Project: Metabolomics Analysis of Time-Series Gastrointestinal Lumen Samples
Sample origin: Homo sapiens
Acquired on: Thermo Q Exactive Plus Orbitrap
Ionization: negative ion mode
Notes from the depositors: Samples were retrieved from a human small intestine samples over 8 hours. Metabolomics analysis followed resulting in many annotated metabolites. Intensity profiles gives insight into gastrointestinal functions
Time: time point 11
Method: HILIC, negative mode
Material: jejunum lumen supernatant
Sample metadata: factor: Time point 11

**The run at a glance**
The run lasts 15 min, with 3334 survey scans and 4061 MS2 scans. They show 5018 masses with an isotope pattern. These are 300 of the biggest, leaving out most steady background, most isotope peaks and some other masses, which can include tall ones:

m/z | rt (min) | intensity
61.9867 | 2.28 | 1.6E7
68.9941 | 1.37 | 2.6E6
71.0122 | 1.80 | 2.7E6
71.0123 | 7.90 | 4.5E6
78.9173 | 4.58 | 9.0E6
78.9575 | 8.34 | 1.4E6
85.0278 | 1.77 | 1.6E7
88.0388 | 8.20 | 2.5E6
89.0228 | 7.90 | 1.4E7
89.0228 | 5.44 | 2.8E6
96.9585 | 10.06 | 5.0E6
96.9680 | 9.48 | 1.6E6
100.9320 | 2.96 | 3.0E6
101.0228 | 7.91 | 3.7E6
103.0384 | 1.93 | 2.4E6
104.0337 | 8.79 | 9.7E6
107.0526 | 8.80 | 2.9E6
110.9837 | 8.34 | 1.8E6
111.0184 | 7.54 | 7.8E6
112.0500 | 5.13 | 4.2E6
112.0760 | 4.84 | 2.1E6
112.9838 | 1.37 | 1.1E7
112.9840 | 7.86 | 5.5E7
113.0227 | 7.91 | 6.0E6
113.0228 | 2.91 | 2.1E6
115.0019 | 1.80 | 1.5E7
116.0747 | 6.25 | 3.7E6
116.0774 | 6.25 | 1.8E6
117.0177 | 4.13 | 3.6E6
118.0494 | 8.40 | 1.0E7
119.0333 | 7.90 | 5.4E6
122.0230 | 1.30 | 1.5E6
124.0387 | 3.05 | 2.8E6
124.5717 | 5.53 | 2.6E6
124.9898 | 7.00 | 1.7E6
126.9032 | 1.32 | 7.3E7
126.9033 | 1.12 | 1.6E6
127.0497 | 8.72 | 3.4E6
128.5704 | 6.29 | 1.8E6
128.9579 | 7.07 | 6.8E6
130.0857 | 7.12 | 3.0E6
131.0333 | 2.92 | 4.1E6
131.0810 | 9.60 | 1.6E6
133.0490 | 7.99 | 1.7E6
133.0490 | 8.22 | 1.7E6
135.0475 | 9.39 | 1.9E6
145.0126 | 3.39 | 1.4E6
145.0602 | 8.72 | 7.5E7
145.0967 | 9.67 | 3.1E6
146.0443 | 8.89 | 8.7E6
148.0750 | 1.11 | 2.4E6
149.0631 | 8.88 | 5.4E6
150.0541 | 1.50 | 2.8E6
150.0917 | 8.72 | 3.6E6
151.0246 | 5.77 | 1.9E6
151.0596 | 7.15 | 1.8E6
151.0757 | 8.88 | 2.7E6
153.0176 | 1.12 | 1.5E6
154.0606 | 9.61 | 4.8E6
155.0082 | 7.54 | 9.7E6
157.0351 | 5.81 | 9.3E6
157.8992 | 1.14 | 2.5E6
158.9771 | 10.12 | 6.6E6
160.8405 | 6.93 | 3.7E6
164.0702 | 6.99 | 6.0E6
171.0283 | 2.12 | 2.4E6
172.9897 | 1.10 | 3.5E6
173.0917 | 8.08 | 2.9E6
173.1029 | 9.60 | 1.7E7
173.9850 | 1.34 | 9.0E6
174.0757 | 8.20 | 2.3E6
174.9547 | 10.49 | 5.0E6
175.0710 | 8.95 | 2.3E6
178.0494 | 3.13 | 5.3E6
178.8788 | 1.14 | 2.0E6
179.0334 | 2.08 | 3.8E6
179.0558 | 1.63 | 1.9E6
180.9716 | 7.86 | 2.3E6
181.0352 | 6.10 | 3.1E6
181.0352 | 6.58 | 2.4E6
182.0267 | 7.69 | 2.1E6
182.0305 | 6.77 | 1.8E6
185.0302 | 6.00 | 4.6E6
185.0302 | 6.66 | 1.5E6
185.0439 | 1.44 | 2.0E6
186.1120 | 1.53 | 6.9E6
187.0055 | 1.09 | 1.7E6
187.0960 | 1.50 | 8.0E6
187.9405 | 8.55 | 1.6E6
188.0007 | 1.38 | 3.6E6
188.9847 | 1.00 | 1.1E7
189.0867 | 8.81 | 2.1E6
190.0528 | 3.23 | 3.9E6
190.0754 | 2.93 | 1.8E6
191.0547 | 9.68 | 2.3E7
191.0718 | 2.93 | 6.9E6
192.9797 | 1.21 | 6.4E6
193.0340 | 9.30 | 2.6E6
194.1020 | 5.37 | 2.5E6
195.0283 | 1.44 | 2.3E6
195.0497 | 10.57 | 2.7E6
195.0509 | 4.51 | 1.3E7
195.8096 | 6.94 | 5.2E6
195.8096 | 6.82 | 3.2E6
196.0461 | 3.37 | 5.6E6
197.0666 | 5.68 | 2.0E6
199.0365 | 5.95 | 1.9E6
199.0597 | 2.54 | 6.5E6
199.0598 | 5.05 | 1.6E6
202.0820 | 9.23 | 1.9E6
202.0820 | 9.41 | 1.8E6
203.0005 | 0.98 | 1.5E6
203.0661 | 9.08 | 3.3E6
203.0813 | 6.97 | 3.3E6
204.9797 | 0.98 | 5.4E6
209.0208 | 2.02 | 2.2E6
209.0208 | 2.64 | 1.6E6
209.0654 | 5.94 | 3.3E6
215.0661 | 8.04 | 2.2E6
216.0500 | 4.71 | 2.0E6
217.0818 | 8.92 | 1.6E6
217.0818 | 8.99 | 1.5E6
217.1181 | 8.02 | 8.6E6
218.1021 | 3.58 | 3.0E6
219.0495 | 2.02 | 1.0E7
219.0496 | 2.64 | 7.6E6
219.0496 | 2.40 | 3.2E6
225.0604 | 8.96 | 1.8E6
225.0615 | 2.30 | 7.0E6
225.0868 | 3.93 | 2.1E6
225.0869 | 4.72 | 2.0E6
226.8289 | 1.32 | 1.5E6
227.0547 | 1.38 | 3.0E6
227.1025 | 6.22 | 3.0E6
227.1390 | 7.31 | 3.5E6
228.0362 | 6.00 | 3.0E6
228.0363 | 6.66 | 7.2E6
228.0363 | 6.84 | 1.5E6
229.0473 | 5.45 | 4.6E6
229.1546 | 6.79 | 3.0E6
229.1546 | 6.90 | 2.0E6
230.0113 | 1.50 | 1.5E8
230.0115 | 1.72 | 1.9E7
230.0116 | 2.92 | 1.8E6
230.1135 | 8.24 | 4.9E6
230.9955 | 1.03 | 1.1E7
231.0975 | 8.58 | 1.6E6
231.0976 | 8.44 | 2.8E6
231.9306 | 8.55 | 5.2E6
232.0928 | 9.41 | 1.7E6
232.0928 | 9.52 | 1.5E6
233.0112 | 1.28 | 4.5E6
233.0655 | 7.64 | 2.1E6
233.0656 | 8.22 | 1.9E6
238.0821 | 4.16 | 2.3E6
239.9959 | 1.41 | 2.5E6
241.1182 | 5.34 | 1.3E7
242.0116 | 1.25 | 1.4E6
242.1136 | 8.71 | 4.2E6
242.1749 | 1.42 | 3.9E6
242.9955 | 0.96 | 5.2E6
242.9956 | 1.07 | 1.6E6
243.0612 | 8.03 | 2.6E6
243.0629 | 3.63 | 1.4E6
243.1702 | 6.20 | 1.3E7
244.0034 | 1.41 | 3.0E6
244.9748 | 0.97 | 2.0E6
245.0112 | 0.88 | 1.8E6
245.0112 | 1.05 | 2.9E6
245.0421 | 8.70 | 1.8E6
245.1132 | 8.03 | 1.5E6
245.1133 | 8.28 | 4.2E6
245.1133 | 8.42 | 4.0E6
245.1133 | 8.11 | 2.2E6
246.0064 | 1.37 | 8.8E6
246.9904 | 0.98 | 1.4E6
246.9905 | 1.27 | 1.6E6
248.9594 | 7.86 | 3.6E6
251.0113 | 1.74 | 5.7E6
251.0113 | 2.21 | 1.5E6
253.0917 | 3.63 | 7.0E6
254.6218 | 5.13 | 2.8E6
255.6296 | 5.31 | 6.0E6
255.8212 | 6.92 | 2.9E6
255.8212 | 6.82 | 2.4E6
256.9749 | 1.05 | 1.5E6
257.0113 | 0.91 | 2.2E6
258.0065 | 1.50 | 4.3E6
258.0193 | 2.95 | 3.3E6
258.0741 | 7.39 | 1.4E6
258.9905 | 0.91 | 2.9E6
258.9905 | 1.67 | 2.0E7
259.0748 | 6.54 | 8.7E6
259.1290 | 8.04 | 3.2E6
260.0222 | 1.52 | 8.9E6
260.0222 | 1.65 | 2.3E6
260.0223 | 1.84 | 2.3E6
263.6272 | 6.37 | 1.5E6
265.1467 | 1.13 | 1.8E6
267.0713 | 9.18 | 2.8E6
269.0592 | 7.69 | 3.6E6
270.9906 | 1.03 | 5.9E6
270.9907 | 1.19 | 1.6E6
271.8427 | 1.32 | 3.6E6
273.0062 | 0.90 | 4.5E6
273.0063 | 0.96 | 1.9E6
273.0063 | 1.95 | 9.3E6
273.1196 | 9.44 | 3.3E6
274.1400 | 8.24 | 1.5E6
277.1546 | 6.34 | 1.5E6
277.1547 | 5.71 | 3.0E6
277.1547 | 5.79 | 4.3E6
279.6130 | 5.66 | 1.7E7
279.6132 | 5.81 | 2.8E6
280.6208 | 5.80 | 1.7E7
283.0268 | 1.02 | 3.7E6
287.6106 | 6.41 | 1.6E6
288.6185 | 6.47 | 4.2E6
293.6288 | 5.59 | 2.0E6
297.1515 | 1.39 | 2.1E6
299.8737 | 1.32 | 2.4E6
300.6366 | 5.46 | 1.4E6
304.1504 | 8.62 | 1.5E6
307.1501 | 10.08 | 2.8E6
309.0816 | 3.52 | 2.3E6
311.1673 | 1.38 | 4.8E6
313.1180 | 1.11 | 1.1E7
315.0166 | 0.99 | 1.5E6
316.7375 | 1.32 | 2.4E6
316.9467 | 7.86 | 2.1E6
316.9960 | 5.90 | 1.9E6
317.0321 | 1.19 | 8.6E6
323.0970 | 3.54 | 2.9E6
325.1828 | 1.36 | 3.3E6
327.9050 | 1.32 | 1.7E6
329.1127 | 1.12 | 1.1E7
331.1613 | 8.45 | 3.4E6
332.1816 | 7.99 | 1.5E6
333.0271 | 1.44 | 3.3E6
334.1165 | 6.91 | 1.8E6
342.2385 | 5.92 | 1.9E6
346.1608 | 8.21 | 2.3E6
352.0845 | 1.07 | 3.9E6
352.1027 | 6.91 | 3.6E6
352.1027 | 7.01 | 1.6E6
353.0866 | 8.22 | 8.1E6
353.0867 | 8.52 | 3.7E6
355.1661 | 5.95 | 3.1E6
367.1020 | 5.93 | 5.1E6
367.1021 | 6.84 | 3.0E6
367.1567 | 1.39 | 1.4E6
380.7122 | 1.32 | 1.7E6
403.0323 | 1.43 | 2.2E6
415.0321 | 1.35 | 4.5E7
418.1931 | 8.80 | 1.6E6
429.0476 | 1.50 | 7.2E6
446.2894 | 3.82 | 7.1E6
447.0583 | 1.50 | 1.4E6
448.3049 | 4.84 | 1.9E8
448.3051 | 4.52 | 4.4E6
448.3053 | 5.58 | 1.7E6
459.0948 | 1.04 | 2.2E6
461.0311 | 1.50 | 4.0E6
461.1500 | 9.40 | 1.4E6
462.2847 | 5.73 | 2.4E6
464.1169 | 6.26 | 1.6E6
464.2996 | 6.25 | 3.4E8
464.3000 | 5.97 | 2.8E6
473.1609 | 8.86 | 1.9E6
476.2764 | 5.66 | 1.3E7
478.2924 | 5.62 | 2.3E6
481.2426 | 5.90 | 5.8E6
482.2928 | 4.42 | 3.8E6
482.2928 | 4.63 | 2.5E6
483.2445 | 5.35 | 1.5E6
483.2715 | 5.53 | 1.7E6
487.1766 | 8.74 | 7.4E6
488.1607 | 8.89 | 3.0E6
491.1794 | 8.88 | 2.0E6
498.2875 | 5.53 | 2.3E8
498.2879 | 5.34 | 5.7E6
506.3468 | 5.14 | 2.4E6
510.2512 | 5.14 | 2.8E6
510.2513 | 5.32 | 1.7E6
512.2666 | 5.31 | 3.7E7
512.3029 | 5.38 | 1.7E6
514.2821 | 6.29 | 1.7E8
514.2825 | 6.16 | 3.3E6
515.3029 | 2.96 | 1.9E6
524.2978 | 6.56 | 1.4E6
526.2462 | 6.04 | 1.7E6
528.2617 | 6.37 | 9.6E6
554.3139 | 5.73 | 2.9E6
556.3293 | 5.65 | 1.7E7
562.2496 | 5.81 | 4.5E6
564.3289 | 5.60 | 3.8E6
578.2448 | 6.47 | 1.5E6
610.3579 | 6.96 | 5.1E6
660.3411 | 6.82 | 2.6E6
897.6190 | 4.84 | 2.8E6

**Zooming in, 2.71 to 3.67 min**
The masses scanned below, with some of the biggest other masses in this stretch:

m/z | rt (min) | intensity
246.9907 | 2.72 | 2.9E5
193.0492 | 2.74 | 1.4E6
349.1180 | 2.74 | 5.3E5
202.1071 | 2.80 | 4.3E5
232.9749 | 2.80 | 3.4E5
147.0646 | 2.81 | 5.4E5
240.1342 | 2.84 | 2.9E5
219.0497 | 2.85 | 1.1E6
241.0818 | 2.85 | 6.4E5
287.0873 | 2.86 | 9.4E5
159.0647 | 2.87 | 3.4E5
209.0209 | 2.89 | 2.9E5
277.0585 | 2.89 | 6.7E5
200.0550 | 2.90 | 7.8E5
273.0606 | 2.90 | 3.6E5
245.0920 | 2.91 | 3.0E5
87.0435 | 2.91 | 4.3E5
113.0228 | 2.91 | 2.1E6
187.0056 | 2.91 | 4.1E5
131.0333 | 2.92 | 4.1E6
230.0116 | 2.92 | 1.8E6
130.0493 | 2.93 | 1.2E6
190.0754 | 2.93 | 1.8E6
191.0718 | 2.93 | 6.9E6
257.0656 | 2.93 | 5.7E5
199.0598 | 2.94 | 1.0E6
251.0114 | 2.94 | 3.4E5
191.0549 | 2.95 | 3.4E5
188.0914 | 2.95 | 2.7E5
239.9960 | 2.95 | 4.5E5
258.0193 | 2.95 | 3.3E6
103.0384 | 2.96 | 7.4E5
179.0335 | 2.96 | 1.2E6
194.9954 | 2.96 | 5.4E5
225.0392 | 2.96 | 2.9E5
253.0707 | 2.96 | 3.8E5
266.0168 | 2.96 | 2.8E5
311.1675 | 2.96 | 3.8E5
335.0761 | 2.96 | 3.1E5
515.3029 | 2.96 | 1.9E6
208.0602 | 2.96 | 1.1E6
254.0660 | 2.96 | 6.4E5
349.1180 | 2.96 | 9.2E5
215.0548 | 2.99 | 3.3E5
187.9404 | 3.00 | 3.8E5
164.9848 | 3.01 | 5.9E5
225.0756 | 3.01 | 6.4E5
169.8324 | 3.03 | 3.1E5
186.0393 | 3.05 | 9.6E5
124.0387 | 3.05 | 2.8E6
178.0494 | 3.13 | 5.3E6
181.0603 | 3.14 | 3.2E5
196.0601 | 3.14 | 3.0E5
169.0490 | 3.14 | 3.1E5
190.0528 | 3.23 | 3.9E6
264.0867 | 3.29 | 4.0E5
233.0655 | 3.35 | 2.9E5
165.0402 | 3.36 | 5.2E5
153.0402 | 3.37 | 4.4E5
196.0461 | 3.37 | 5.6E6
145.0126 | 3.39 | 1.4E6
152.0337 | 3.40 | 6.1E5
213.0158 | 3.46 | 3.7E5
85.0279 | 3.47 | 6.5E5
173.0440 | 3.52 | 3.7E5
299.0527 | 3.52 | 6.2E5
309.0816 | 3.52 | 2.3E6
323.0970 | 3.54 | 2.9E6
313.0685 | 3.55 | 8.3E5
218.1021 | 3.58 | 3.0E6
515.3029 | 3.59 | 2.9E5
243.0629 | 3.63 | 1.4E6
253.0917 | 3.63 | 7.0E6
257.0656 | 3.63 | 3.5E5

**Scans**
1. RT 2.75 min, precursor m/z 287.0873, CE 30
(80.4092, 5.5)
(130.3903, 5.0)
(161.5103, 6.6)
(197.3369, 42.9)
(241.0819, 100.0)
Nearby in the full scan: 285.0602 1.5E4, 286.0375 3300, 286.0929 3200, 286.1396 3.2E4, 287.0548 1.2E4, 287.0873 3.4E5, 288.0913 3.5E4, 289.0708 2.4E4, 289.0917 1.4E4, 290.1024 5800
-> Ion formula probably C11H15N2O7-. A better scan would help confirm this. Estimated probability 0.75.
Peak assignments: m/z 241.0819 C10H13N2O5- (CH2O2 lost)

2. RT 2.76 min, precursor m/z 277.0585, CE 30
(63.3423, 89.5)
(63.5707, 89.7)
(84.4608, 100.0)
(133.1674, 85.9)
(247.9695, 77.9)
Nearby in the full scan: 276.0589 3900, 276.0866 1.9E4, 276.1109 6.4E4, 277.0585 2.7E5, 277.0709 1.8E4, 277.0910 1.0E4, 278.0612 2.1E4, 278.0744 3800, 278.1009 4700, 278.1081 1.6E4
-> Appears at about the same time as scan 1, and together they fit one molecule, C10H14N2O5, as [M+HCOO]- there and [M+Cl]- here. That would make the ion C10H14ClN2O5-.

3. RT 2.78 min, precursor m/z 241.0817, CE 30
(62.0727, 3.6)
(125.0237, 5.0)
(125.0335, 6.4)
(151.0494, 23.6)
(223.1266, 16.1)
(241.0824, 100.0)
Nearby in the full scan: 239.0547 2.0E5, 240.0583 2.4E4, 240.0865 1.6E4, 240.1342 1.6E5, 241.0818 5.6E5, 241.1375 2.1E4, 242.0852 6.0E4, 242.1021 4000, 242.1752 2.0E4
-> Appears at about the same time as scan 1, and together they fit one molecule, C10H14N2O5, as [M+HCOO]- there and [M-H]- here. [M-H]- of C10H14N2O5; best candidate, uncertain: Thymidine, Cc1cn(C2CC(O)C(CO)O2)c(=O)[nH]c1=O. Estimated probability 0.55. Class: Pyrimidine nucleosides.
Peak assignments: m/z 125.0237 C6H5O3-; m/z 125.0335 C5H5N2O2-; m/z 151.0494 C7H7N2O2- (C3H6O3 lost); m/z 241.0824 precursor
Candidates for C10H14N2O5 [M-H]-, with the chance of each: Thymidine, Cc1cn(C2CC(O)C(CO)O2)c(=O)[nH]c1=O, p=55%; CC=C1C(=O)NC(=O)N1C1CC(O)C(CO)O1, p=9%; Cc1cn(C2CC(O)(CO)CO2)c(=O)[nH]c1=O, p=7%; Cn1cc(C2CC(O)C(CO)O2)c(O)nc1=O, p=5%; Cc1c[nH]c(=O)n(C2CC(O)C(CO)O2)c1=O, p=5%; something else, p=19%

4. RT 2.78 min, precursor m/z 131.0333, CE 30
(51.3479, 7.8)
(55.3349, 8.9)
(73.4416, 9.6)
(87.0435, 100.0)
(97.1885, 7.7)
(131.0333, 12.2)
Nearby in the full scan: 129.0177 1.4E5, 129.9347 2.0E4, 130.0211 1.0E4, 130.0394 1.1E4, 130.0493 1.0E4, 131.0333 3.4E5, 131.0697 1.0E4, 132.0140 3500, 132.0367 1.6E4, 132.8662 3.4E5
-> Composition C5H7O4-; not identified further. A better scan would help confirm this. Estimated probability 0.93.
Peak assignments: m/z 87.0435 C4H7O2- (CO2 lost); m/z 131.0333 precursor

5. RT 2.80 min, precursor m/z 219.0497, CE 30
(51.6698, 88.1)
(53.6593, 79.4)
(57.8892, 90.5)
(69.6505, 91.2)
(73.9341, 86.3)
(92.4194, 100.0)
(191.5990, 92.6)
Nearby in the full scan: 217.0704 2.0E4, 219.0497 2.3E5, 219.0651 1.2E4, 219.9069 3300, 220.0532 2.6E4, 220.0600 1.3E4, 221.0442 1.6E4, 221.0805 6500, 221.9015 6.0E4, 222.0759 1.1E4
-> Ion formula probably C8H11O7-. A better scan would help confirm this. Some main peaks are unassigned, so the spectrum may be mixed.

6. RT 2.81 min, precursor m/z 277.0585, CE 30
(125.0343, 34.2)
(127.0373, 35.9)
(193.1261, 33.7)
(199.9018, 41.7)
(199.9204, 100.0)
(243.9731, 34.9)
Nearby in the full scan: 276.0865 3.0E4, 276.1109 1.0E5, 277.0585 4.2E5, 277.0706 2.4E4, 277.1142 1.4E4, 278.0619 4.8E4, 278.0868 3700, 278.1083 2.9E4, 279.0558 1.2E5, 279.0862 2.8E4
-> Elutes with scan 3, and together they fit one molecule, C10H14N2O5, as [M-H]- there and [M+Cl]- here. That would make the ion C10H14ClN2O5-.

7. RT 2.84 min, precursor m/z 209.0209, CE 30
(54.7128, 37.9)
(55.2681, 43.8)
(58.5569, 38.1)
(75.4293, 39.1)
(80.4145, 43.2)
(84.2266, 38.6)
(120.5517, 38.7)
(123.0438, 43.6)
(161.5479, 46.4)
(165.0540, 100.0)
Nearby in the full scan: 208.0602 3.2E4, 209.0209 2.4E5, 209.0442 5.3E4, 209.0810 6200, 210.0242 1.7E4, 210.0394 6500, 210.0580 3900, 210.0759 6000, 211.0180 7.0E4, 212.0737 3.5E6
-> Ion formula probably C7H10ClO5-. Another ion of the same compound would help confirm this. Some main peaks are unassigned, so the spectrum may be mixed.

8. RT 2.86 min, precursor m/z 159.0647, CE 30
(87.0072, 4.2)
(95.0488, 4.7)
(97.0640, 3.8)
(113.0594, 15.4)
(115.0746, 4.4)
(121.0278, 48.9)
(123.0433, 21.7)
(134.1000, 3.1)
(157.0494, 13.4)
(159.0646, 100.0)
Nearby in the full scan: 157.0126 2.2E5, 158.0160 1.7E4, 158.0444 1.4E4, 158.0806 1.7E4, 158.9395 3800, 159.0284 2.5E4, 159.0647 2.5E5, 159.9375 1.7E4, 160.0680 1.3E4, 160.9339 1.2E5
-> Composition C7H11O4-; not identified further.

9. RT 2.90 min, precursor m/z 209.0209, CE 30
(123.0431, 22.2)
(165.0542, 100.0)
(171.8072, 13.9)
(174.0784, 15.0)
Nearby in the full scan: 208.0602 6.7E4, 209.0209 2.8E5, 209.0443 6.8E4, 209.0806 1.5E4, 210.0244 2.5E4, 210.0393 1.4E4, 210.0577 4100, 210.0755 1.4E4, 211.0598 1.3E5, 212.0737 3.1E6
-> Ion formula probably C7H10ClO5-. Another ion of the same compound would help confirm this.

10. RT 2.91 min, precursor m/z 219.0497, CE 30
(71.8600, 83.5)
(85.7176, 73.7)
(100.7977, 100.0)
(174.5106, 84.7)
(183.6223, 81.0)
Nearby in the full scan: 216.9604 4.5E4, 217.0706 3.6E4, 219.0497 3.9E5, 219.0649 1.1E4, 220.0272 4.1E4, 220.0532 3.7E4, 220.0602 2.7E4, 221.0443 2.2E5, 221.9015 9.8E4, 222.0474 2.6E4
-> Ion formula probably C8H11O7-. A better scan would help confirm this. Some main peaks are unassigned, so the spectrum may be mixed.

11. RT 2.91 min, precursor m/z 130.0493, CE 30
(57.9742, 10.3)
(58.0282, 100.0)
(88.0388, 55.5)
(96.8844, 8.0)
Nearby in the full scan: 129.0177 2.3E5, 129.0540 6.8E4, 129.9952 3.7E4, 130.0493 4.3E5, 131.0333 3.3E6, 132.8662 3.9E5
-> Ion C5H8NO3-, likely [M-H]- of C5H9NO3; structure open. A better scan would help confirm this. Estimated probability 0.91.
Peak assignments: m/z 58.0282 C2H4NO- (C3H4O2 lost); m/z 88.0388 C3H6NO2- (C2H2O lost)
Candidates for C5H9NO3 [M-H]-, with the chance of each: N-acetylalanine, CC(=O)NC(C)C(=O)O, p=46%; N-Acetyl-beta-alanine, CC(=O)NCCC(=O)O, p=16%; something else, p=38%

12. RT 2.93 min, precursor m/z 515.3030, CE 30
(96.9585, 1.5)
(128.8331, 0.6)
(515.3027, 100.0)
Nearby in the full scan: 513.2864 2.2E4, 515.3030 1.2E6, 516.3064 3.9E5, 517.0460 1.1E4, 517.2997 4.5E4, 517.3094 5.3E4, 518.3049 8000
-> Ion C27H47O7S-, likely [M-H]- of C27H48O7S; structure open. Estimated probability 0.91. Class: Steroids and steroid derivatives. A better scan would help confirm this.
Peak assignments: m/z 96.9585 HO4S-; m/z 515.3027 precursor
Candidates for C27H48O7S [M-H]-, with the chance of each: CC(CO)CCCC(C)C1CCC2C3C(O)CC4C(O)C(OS(=O)(=O)O)CCC4(C)C3CCC12C, p=10%; CC(CCCC(C)C1CCC2C3C(O)CC4C(O)C(O)CCC4(C)C3CCC12C)COS(=O)(=O)O, p=6%; CC(C)C(CCC(C)C1CC(O)C2C3CC(O)C4CC(O)CCC4(C)C3CCC12C)OS(=O)(=O)O, p=6%; CC(CCCC(C)C1CCC2C1(C)CCC1C3(C)CCC(O)CC3CC(O)C12O)COS(=O)(=O)O, p=4%; something else, p=74%

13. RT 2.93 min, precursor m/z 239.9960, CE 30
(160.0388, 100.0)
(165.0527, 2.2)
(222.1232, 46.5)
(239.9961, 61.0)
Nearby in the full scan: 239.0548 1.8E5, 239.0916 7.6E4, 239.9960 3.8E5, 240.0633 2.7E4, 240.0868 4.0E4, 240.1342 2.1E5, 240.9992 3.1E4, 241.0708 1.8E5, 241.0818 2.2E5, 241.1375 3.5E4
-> Ion C9H6NO5S-, likely [M-H]- of C9H7NO5S; structure open. Estimated probability 0.70.
Peak assignments: m/z 160.0388 C9H6NO2- (SO3 lost); m/z 239.9961 precursor

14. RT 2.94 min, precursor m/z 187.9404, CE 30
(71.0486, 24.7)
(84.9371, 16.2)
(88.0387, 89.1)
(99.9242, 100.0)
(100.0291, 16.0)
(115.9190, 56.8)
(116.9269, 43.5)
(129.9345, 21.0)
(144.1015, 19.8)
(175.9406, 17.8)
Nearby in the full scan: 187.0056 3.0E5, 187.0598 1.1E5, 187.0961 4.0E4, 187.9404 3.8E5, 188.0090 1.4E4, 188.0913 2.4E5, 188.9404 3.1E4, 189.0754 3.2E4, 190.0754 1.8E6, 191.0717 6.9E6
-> Reads as inorganic or metal-containing ion. Estimated probability 0.80.

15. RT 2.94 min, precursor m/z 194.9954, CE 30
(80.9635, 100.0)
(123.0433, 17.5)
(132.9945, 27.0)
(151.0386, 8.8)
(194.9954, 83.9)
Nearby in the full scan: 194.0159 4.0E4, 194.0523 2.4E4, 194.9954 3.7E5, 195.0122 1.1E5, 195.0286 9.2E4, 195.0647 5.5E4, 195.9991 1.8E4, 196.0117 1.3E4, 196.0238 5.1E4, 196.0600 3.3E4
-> Ion C5H7O6S-, likely [M-H]- of C5H8O6S; structure open. A better scan would help confirm this. Estimated probability 0.92.
Peak assignments: m/z 80.9635 HO3S-; m/z 132.9945 C4H5O3S- (CH2O3 lost); m/z 194.9954 precursor
Candidates for C5H8O6S [M-H]-, with the chance of each: O=C(O)C(=O)CCCS(=O)(=O)O (in silico), p=6%; 2-oxo-4-sulfopentanoic acid, CC(CC(=O)C(=O)O)S(=O)(=O)O, p=4%; COC(=O)C(=O)CCS(=O)(=O)O (in silico), p=3%; something else, p=87%

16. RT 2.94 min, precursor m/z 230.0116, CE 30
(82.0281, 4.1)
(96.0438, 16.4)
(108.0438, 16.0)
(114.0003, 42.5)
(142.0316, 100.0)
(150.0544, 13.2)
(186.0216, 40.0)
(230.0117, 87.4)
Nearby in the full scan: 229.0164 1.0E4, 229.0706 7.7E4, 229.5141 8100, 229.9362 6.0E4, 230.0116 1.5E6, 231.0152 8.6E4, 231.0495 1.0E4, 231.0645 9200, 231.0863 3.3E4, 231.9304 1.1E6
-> [M-H]- of C8H9NO5S; best candidate, uncertain: O=C(O)C1CSC2(C(=O)O)CCC(=O)N12. Estimated probability 0.54. Class: Carboxylic acids and derivatives.
Peak assignments: m/z 82.0281 C4H4NO-; m/z 96.0438 C5H6NO-; m/z 108.0438 C6H6NO-; m/z 114.0003 C4H4NOS-; m/z 142.0316 C6H8NOS- (C2O4 lost); m/z 150.0544 C8H8NO2- (SO3 lost); m/z 186.0216 C7H8NO3S- (CO2 lost); m/z 230.0117 precursor
Candidates for C8H9NO5S [M-H]-, with the chance of each: O=C(O)C1CSC2(C(=O)O)CCC(=O)N12, p=54%; something else, p=46%

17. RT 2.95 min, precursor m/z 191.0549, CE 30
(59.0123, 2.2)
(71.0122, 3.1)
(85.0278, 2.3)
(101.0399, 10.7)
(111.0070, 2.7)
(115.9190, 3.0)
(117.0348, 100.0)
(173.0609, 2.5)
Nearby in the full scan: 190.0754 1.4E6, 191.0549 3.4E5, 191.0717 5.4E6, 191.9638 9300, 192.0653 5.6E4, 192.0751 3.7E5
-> Composition C7H11O6-; not identified further. A better scan would help confirm this. The spectrum may be mixed.

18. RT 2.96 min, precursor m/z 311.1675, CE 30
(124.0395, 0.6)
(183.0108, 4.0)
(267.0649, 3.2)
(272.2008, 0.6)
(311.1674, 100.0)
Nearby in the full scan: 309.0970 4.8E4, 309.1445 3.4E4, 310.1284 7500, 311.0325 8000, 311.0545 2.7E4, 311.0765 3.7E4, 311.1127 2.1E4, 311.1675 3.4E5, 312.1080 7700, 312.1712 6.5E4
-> Ion formula probably C17H27O3S-.

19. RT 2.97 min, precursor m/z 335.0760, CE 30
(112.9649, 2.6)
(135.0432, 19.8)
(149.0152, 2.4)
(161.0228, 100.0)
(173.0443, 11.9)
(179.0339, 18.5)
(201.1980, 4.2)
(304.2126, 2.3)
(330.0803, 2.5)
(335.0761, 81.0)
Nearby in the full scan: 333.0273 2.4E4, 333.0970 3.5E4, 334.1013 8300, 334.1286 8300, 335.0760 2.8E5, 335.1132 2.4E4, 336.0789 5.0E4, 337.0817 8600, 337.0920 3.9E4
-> Ion formula probably C16H15O8-. Estimated probability 0.87. Class: Cinnamic acids and derivatives.
Peak assignments: m/z 135.0432 C8H7O2-; m/z 161.0228 C9H5O3-; m/z 173.0443 C7H9O5-; m/z 179.0339 C9H7O4-; m/z 335.0761 precursor

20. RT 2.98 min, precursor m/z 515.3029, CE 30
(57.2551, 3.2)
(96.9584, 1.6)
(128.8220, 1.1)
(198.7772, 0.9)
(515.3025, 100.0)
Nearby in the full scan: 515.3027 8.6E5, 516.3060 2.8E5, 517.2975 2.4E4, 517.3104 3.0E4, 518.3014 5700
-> Composition C27H47O7S-; not identified further. A better scan would help confirm this.

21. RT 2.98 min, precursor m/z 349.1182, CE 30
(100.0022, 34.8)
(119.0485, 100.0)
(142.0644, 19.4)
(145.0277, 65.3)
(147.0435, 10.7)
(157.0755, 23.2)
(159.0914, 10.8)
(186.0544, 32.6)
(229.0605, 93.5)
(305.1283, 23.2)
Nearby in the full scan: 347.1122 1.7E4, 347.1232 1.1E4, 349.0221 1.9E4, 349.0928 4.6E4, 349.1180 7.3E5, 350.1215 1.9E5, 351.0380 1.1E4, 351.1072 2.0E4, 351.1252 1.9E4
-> [M-H]- of C20H18N2O4, probably O=C(C=Cc1ccc(O)cc1)NC(Cc1c[nH]c2ccccc12)C(=O)O. Estimated probability 0.75. Class: Carboxylic acids and derivatives.
Peak assignments: m/z 100.0022 C3H2NO3-; m/z 119.0485 C8H7O-; m/z 142.0644 C10H8N-; m/z 145.0277 C9H5O2-; m/z 147.0435 C9H7O2-; m/z 157.0755 C10H9N2-; m/z 159.0914 C10H11N2-; m/z 186.0544 C11H8NO2-; m/z 229.0605 C12H9N2O3-; m/z 305.1283 C19H17N2O2- (CO2 lost)
Candidates for C20H18N2O4 [M-H]-, with the chance of each: O=C(C=Cc1ccc(O)cc1)NC(Cc1c[nH]c2ccccc12)C(=O)O, p=75%; something else, p=25%

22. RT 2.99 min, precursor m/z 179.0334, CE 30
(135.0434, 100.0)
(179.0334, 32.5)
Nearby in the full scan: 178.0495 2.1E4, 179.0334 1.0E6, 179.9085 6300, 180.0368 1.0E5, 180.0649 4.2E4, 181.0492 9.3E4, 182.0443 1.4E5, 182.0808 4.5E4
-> Ion C9H7O4-, likely [M-H]- of C9H8O4; structure open. A better scan would help confirm this. Estimated probability 0.86.
Peak assignments: m/z 135.0434 C8H7O2- (CO2 lost); m/z 179.0334 precursor
Candidates for C9H8O4 [M-H]-, with the chance of each: Caffeic acid, O=C(O)C=Cc1ccc(O)c(O)c1, p=26%; 2,3-Dihydroxycinnamic acid, O=C(O)C=Cc1cccc(O)c1O, p=6%; COC(=O)c1ccc(C(=O)O)cc1, p=5%; something else, p=63%

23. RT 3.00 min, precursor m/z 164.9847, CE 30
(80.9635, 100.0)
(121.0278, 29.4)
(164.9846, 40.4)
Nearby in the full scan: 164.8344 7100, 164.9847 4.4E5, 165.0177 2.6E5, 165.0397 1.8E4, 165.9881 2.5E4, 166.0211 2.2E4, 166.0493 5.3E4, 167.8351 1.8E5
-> Ion C4H5O5S-, likely [M-H]- of C4H6O5S; structure open. A better scan would help confirm this. Estimated probability 0.92.
Peak assignments: m/z 80.9635 HO3S- (C4H4O2 lost); m/z 164.9846 precursor
Candidates for C4H6O5S [M-H]-, with the chance of each: 5-oxooxolane-3-sulfonic acid, O=C1CC(S(=O)(=O)O)CO1, p=18%; 5-oxooxolane-2-sulfonic acid, O=C1CCC(S(=O)(=O)O)O1, p=9%; 2-oxooxolane-3-sulfonic acid, O=C1OCCC1S(=O)(=O)O, p=4%; something else, p=69%

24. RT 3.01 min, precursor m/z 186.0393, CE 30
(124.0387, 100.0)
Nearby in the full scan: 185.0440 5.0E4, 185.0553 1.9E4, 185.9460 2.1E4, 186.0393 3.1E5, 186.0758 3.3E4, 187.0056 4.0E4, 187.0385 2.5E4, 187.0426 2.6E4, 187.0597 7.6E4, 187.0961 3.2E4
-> Ion formula probably C7H8NO5-. A better scan would help confirm this. Estimated probability 0.83.
Peak assignments: m/z 124.0387 C6H6NO2- (CH2O3 lost)

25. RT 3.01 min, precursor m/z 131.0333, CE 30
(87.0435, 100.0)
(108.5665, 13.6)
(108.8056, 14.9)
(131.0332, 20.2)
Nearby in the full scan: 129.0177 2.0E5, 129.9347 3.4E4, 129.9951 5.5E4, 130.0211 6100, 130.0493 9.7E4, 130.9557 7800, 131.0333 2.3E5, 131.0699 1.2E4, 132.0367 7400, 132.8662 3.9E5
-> Composition C5H7O4-; not identified further. A better scan would help confirm this. Estimated probability 0.93.
Peak assignments: m/z 87.0435 C4H7O2- (CO2 lost); m/z 131.0332 precursor

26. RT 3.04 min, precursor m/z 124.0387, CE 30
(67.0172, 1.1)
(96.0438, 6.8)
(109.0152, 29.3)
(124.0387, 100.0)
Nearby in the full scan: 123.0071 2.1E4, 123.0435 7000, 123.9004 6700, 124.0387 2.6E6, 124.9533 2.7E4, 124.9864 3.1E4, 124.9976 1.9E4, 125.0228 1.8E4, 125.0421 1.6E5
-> Ion C6H6NO2-, likely [M-H]- of C6H7NO2; structure open. Estimated probability 0.86.
Peak assignments: m/z 96.0438 C5H6NO- (CO lost); m/z 109.0152 C5H3NO2-•; m/z 124.0387 precursor

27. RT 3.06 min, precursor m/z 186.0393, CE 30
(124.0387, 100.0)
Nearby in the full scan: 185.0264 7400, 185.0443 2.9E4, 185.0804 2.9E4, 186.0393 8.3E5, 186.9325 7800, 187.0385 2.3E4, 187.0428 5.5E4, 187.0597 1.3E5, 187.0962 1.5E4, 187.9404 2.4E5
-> Ion formula probably C7H8NO5-. A better scan would help confirm this. Estimated probability 0.83.
Peak assignments: m/z 124.0387 C6H6NO2- (CH2O3 lost)

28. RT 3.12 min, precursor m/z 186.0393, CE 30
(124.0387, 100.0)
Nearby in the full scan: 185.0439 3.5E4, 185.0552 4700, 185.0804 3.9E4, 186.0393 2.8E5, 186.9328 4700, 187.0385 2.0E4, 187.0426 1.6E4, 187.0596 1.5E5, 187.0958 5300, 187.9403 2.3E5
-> Ion formula probably C7H8NO5-. A better scan would help confirm this. Estimated probability 0.83.
Peak assignments: m/z 124.0387 C6H6NO2- (CH2O3 lost)

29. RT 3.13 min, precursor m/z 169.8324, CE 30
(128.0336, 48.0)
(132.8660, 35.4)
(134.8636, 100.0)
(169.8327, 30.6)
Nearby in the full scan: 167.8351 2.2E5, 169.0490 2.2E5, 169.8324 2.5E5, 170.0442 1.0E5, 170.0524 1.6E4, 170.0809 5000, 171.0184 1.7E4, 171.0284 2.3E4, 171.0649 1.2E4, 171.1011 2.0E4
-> Reads as inorganic or metal-containing ion. Estimated probability 0.80.

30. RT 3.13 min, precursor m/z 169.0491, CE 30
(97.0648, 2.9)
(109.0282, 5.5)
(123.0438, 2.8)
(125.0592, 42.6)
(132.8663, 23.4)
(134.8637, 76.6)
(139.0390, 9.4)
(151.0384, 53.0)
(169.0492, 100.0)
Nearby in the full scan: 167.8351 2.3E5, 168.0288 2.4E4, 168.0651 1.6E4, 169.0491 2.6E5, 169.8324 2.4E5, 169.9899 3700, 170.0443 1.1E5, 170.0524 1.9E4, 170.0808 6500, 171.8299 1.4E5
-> Ion C8H9O4-, likely [M-H]- of C8H10O4; structure open. Estimated probability 0.80.
Peak assignments: m/z 109.0282 C6H5O2- (C2H4O2 lost); m/z 125.0592 C7H9O2- (CO2 lost); m/z 139.0390 C7H7O3- (CH2O lost); m/z 151.0384 C8H7O3- (H2O lost); m/z 169.0492 precursor
Candidates for C8H10O4 [M-H]-, with the chance of each: cyclohex-4-ene-1,2-dicarboxylic acid, O=C(O)C1CC=CCC1C(=O)O, p=12%; Ficifuranone B, CC1=C(CCC(=O)O)COC1=O, p=6%; something else, p=82%

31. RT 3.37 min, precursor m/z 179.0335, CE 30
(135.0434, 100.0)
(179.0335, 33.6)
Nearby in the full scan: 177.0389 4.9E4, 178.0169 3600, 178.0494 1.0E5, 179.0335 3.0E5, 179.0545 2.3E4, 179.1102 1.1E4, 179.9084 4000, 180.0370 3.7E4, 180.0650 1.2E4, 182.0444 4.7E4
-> Ion C9H7O4-, likely [M-H]- of C9H8O4; structure open. A better scan would help confirm this. Estimated probability 0.85.
Peak assignments: m/z 135.0434 C8H7O2- (CO2 lost); m/z 179.0335 precursor
Candidates for C9H8O4 [M-H]-, with the chance of each: Caffeic acid, O=C(O)C=Cc1ccc(O)c(O)c1, p=31%; 2,3-Dihydroxycinnamic acid, O=C(O)C=Cc1cccc(O)c1O, p=6%; COC(=O)c1ccc(C(=O)O)cc1, p=5%; something else, p=58%

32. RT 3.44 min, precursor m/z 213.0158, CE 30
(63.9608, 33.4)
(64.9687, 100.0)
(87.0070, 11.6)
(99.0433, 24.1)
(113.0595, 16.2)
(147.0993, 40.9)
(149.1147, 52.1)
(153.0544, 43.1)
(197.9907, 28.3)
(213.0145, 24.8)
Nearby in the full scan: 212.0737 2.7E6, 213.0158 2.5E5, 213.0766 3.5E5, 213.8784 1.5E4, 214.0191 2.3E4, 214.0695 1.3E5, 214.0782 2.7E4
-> Composition C6H10ClO6-; not identified further. A better scan would help confirm this. The spectrum may be mixed.

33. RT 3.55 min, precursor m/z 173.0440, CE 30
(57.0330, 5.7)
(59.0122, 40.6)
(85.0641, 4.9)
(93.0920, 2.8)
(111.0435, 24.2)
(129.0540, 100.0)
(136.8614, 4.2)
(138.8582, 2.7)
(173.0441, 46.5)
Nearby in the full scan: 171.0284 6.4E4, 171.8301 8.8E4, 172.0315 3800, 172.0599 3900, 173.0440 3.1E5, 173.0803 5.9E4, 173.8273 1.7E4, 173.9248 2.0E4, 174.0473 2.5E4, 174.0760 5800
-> Ion C7H9O5-, likely [M-H]- of C7H10O5; structure open. Estimated probability 0.90.
Peak assignments: m/z 57.0330 C3H5O-; m/z 59.0122 C2H3O2-; m/z 85.0641 C5H9O- (C2O4 lost); m/z 111.0435 C6H7O2- (CH2O3 lost); m/z 129.0540 C6H9O3- (CO2 lost); m/z 173.0441 precursor
Candidates for C7H10O5 [M-H]-, with the chance of each: 2-Oxoheptanedioic acid, O=C(O)CCCCC(=O)C(=O)O, p=23%; 2-(2-oxopropyl)butanedioic acid, CC(=O)CC(CC(=O)O)C(=O)O, p=7%; something else, p=70%

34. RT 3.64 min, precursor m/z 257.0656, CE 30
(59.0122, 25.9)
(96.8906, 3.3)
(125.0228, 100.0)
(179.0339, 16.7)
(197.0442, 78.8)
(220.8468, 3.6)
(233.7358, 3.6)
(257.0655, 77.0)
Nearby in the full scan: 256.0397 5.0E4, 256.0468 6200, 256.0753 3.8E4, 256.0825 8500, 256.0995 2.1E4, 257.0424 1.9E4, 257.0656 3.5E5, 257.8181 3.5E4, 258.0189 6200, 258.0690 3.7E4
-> Composition C11H13O7-; not identified further. Estimated probability 0.98.
Peak assignments: m/z 59.0122 C2H3O2-; m/z 125.0228 C6H5O3-; m/z 179.0339 C9H7O4- (C2H6O3 lost); m/z 197.0442 C9H9O5- (C2H4O2 lost); m/z 257.0655 precursor

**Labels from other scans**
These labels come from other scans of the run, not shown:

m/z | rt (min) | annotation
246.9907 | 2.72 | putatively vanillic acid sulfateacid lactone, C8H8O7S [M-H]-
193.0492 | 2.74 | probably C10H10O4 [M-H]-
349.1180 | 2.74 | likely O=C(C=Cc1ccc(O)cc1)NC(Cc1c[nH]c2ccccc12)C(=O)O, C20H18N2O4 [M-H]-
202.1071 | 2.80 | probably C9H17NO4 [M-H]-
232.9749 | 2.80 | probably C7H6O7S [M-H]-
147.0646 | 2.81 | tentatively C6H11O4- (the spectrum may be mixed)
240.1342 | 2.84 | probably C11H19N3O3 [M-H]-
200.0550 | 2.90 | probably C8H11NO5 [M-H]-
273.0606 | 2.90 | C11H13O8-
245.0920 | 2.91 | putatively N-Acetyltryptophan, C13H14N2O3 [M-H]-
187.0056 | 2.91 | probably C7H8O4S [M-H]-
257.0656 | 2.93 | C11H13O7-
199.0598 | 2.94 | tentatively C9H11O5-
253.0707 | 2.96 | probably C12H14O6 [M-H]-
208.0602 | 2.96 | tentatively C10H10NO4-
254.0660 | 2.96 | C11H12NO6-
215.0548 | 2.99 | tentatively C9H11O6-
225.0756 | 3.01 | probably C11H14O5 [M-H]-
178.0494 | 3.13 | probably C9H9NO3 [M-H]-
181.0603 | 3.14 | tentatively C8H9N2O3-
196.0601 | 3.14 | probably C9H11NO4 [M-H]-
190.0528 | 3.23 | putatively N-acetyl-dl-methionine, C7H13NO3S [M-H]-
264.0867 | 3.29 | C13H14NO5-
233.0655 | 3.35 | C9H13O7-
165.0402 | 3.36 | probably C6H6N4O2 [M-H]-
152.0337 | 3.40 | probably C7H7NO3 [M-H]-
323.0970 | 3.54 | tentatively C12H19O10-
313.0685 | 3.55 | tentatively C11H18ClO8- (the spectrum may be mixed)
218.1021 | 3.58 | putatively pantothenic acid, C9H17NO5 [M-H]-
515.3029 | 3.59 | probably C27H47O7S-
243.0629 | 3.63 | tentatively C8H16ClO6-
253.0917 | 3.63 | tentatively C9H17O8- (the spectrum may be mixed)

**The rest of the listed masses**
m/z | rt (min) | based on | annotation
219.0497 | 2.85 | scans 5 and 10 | tentatively C8H11O7- (the spectrum may be mixed)
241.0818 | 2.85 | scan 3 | tentatively Thymidine, C10H14N2O5 [M-H]-
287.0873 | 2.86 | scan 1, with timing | probably [M+HCOO]- of the molecule that gives 241.0818 (tentatively Thymidine)
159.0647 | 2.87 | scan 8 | probably C7H11O4-
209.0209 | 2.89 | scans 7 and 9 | tentatively C7H10ClO5- (the spectrum may be mixed)
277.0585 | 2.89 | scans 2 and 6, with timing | probably [M+Cl]- of the molecule that gives 241.0818 (tentatively Thymidine)
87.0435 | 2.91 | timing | probably an in-source fragment of the molecule that gives 131.0333 (C5H7O4-)
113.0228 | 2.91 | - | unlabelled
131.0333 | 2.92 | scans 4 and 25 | probably C5H7O4-
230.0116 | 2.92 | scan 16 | tentatively O=C(O)C1CSC2(C(=O)O)CCC(=O)N12, C8H9NO5S [M-H]-
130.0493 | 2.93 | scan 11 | probably C5H9NO3 [M-H]-
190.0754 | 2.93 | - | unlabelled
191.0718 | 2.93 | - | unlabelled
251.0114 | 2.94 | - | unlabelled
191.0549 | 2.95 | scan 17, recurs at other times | probably C7H11O6- (the spectrum may be mixed) (perhaps background, or a peak's tail)
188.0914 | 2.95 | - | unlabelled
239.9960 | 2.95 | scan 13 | probably C9H7NO5S [M-H]-
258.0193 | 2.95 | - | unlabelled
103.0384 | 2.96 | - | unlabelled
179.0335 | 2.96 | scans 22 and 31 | probably C9H8O4 [M-H]-
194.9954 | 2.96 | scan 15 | probably C5H8O6S [M-H]-
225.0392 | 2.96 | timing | probably [M+HCOO]- of the molecule that gives 179.0335 (C9H8O4)
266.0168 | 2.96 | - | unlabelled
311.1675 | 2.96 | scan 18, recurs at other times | tentatively C17H27O3S- (perhaps background, or a peak's tail)
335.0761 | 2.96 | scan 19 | tentatively C16H15O8-
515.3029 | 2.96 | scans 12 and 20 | probably C27H48O7S [M-H]-
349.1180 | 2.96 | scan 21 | likely O=C(C=Cc1ccc(O)cc1)NC(Cc1c[nH]c2ccccc12)C(=O)O, C20H18N2O4 [M-H]-
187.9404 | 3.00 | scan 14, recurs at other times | probably an inorganic or metal-containing ion (perhaps background, or a peak's tail)
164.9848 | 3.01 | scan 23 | probably C4H6O5S [M-H]-
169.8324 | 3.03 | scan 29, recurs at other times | probably an inorganic or metal-containing ion (perhaps background, or a peak's tail)
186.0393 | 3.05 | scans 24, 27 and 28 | tentatively C7H8NO5-
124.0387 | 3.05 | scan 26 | probably C6H7NO2 [M-H]-
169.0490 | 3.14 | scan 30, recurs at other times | probably C8H10O4 [M-H]- (perhaps background, or a peak's tail)
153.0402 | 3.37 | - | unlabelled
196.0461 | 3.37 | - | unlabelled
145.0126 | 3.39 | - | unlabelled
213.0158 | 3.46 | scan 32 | probably C6H10ClO6- (the spectrum may be mixed)
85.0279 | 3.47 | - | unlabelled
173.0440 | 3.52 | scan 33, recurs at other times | probably C7H10O5 [M-H]- (perhaps background, or a peak's tail)
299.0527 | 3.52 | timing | probably [M+Cl]- of the molecule that gives 323.0970 (tentatively C10H16O8)
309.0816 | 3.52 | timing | probably [M+HCOO]- of the molecule that gives 323.0970 (tentatively C10H16O8)
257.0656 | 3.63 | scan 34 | C11H13O7-

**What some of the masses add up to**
- At 2.85 min, 3 masses probably come from one molecule, tentatively Thymidine (C10H14N2O5): 241.0818 [M-H]-, 287.0873 [M+HCOO]- and 277.0585 [M+Cl]-.
- At 2.96 min, 2 masses probably come from one molecule, C9H8O4: 179.0335 [M-H]- and 225.0392 [M+HCOO]-.
- At 3.54 min, 3 masses probably come from one molecule, C10H16O8: 323.0970 [M+CH3COO]-, 309.0816 [M+HCOO]- and 299.0527 [M+Cl]-.